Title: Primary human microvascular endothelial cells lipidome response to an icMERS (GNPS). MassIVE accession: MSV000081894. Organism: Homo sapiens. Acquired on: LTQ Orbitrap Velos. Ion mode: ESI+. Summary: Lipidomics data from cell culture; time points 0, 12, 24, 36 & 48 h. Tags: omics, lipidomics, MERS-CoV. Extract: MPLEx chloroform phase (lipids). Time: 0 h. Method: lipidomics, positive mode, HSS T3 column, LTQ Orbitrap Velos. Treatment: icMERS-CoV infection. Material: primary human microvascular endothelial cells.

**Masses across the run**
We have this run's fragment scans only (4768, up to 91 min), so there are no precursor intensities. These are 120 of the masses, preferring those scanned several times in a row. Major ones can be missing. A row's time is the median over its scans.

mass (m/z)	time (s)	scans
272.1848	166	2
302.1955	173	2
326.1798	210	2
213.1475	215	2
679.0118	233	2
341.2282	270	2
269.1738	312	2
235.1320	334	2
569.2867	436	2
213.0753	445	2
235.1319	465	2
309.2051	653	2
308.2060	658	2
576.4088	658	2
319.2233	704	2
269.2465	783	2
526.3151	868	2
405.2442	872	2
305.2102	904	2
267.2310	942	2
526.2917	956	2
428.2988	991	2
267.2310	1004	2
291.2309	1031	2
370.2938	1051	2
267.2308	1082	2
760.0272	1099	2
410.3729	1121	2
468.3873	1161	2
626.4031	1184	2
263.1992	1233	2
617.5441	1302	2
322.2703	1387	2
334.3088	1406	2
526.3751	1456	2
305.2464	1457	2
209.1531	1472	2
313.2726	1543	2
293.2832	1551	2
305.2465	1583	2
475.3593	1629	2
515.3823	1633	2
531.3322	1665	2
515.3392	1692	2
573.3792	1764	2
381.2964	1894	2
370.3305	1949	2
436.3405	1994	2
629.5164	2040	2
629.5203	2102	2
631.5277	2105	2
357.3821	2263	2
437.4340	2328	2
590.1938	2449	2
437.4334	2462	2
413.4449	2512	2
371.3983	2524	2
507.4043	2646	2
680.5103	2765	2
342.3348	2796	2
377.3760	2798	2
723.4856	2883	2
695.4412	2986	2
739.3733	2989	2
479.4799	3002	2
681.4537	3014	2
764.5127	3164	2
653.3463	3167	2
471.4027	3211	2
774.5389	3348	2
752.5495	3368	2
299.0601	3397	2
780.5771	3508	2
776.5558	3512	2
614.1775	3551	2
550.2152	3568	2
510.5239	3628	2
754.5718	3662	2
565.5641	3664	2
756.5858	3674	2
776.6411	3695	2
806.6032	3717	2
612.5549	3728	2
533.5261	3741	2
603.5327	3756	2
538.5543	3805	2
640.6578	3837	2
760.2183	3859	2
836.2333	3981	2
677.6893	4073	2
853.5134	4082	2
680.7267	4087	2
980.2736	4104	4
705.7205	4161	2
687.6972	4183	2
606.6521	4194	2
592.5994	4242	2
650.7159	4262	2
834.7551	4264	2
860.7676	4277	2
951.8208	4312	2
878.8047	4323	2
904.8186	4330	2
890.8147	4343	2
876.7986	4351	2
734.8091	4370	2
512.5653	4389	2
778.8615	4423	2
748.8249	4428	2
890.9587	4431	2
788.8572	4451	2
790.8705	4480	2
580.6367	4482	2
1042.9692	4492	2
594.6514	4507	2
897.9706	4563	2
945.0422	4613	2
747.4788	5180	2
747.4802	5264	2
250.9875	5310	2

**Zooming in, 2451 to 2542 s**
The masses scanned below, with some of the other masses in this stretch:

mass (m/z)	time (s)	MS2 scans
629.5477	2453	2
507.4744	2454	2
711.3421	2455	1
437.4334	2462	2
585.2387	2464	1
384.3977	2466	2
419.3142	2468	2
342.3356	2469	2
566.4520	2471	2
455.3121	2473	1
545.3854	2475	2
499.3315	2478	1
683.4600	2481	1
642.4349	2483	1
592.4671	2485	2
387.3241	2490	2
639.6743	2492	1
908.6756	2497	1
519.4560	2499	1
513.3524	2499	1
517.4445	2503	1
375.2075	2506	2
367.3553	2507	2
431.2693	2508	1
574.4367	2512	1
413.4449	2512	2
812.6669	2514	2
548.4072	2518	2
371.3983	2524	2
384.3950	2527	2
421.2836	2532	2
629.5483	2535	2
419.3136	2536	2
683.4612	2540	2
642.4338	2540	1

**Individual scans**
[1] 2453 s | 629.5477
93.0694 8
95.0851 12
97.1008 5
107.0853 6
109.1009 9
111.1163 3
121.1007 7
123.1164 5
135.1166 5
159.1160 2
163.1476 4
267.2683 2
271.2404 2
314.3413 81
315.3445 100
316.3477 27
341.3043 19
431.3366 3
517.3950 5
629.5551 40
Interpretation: By mass alone: 121.1007 C9H13+, 109.1009 C8H13+, 107.0853 C8H11+, 95.0851 C7H11+, 93.0694 C7H9+. No formula scored well. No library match.

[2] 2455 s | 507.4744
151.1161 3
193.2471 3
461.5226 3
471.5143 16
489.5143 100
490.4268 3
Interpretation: Ion formula C33H63O3+; adduct and structure open. This scan alone may not settle the call. Much of the strong signal is not assigned to this ion.

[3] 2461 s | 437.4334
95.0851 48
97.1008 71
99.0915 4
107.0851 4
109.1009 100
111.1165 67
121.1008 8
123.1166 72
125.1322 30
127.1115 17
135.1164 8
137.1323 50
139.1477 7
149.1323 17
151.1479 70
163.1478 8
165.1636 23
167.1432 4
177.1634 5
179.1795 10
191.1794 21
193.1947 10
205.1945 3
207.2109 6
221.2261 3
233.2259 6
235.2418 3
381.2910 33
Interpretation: C29H57O2+; most likely C29H56O2 as [M+H]+. No structure assigned.

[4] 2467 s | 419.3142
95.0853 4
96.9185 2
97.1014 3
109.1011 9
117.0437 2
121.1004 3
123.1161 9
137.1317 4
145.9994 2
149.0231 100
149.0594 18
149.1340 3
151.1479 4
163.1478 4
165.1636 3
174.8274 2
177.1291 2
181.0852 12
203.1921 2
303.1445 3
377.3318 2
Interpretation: C26H43O4+; most likely C26H42O4 as [M+H]+. No structure assigned. Likely class: Benzene and substituted derivatives.
Possible structures for C26H42O4 [M+H]+ (probability):
- Diisononyl phthalate, CC(C)CCCCCCOC(=O)c1ccccc1C(=O)OCCCCCCC(C)C (24%)
- 2-(16-methylheptadecoxycarbonyl)benzoic acid, CC(C)CCCCCCCCCCCCCCCOC(=O)c1ccccc1C(=O)O (7%)
- 2-octadecoxycarbonylbenzoic acid, CCCCCCCCCCCCCCCCCCOC(=O)c1ccccc1C(=O)O (6%)
- Octyl decyl phthalate, CCCCCCCCCCOC(=O)c1ccccc1C(=O)OCCCCCCCC (4%)
- bis(2,3-dimethylheptan-2-yl) benzene-1,2-dicarboxylate, CCCCC(C)C(C)(C)OC(=O)c1ccccc1C(=O)OC(C)(C)C(C)CCCC (3%)
- something else (56%)

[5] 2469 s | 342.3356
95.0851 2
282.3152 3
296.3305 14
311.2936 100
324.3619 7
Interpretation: Ion formula C21H44NO2+; adduct and structure open.

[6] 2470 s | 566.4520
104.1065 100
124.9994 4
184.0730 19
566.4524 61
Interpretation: Ion formula C30H65NO6P+; adduct and structure open. Likely class: Glycerophospholipids.

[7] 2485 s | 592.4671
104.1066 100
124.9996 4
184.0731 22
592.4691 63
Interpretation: [M+H]+ of LPC O-24:1, C32H66NO6P.

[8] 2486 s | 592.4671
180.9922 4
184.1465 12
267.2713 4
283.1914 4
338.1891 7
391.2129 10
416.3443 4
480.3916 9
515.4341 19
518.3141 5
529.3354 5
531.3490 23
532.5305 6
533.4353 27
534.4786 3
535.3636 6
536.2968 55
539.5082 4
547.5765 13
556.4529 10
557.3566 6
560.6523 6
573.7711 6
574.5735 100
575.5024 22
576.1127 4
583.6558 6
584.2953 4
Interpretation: Ion formula C32H67NO6P+; adduct and structure open. This scan alone may not settle the call.

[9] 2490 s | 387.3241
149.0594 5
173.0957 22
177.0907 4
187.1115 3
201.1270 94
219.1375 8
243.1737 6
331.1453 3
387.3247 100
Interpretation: Ion formula probably C26H43O2+.

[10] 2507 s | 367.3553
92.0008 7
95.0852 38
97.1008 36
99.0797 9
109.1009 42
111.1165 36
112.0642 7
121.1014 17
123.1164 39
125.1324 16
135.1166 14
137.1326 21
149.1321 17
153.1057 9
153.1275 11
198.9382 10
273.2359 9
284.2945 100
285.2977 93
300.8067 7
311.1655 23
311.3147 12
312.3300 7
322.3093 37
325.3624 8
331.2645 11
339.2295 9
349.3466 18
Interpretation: C24H47O2+; most likely C24H46O2 as [M+H]+. No structure assigned.

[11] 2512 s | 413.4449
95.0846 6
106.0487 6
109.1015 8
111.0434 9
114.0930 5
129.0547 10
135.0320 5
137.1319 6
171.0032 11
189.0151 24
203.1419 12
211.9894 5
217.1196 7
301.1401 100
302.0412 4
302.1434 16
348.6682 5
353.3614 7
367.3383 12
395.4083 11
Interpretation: By mass alone: 137.1319 C10H17+, 129.0547 C6H9O3+, 109.1015 C8H13+. No formula scored well. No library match.

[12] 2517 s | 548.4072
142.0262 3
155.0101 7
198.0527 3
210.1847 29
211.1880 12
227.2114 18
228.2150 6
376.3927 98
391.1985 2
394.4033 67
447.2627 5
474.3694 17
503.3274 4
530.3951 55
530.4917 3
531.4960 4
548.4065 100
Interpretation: Tentative formulas, best first: C29H59NO6P+, score 0.45; C28H58N3O5S+, score 0.12. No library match.

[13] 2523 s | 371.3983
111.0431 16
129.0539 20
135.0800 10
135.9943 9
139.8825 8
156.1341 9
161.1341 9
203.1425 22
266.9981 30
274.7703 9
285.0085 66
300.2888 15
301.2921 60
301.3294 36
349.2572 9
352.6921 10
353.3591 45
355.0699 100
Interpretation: By mass alone: 135.0800 C9H11O+, 129.0539 C6H9O3+. No formula scored well. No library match.

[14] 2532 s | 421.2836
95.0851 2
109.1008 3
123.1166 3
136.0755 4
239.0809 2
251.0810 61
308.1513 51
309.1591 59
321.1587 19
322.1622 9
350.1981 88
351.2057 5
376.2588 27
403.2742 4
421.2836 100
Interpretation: C27H37N2O2+; most likely C27H36N2O2 as [M+H]+. No structure assigned. Likely class: Anthracenes.
Possible structures for C27H36N2O2 [M+H]+ (probability):
- CCCCCCCCNc1ccc(NCCCCC)c2c1C(=O)c1ccccc1C2=O (in silico) (14%)
- 1-(2-ethylhexylamino)-4-(pentylamino)anthracene-9,10-dione, CCCCCNc1ccc(NCC(CC)CCCC)c2c1C(=O)c1ccccc1C2=O (6%)
- CCCCC(CC)CNc1ccc(NCCC(C)C)c2c1C(=O)c1ccccc1C2=O (4%)
- something else (76%)

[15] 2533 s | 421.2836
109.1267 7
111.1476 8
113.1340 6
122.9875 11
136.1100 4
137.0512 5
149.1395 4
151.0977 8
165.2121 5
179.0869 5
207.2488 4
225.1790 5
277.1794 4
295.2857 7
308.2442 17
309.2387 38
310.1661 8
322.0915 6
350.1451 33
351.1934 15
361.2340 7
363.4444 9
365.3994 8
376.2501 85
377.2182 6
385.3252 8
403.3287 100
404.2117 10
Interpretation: Ion formula C27H37N2O2+; adduct and structure open. This scan alone may not settle the call.

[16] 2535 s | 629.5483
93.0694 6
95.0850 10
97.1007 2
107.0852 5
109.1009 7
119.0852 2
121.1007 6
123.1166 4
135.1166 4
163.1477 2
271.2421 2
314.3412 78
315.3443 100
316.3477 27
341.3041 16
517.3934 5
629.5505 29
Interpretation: By mass alone: 121.1007 C9H13+, 109.1009 C8H13+, 95.0850 C7H11+, 93.0694 C7H9+. No formula scored well. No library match.

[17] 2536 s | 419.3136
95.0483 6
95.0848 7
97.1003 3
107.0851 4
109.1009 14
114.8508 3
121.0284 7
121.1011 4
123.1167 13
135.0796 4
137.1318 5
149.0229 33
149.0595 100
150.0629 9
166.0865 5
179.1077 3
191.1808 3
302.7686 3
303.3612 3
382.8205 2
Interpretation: C26H43O4+; most likely C26H42O4 as [M+H]+. No structure assigned.

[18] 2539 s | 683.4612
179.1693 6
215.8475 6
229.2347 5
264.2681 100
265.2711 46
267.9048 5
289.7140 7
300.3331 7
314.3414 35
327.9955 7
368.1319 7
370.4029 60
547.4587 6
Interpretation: Ion formula C40H63N2O7+; adduct and structure open. This ion alone may not settle the call.

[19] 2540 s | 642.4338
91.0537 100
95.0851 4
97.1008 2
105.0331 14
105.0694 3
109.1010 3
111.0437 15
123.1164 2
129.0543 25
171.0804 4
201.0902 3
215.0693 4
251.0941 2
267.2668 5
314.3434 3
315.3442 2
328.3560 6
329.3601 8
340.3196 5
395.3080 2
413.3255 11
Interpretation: C38H60NO7+; most likely C38H56O7 as [M+NH4]+. No structure assigned.
Possible structures for C38H56O7 [M+NH4]+ (probability):
- CCCCCCCCCCCCCCCCCC(=O)OCC(O)C1OC(c2ccccc2)OC2COC(c3ccccc3)OC21 (12%)
- CC(C)CCCCCCCCCCCCCCC(=O)OCC(O)C1OC(c2ccccc2)OC2COC(c3ccccc3)OC21 (4%)
- something else (84%)

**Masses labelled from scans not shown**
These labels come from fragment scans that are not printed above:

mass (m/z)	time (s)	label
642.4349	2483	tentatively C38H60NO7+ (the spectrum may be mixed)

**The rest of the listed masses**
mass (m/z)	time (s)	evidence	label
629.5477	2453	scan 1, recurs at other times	unknown (perhaps background, or a peak's tail)
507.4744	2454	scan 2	probably C33H63O3+ (the spectrum may be mixed)
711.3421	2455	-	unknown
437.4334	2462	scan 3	probably C29H56O2 [M+H]+
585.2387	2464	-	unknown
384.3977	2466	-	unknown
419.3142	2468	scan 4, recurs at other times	probably C26H42O4 [M+H]+ (perhaps background, or a peak's tail)
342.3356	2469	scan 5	C21H44NO2+
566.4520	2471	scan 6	C30H65NO6P+
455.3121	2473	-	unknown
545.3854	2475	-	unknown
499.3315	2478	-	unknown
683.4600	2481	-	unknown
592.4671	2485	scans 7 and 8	LPC O-24:1, C32H66NO6P [M+H]+
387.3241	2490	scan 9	tentatively C26H43O2+
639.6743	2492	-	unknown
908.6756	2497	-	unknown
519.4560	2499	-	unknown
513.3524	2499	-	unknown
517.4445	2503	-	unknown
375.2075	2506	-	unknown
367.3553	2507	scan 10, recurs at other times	probably C24H46O2 [M+H]+ (perhaps background, or a peak's tail)
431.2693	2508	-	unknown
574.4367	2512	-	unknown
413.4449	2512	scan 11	unknown
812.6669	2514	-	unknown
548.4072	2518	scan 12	unknown
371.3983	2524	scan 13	unknown
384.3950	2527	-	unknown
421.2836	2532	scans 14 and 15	probably C27H36N2O2 [M+H]+
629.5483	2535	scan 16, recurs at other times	unknown (perhaps background, or a peak's tail)
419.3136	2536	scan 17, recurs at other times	probably C26H42O4 [M+H]+ (perhaps background, or a peak's tail)
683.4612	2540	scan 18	probably C40H63N2O7+
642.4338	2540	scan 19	probably C38H56O7 [M+NH4]+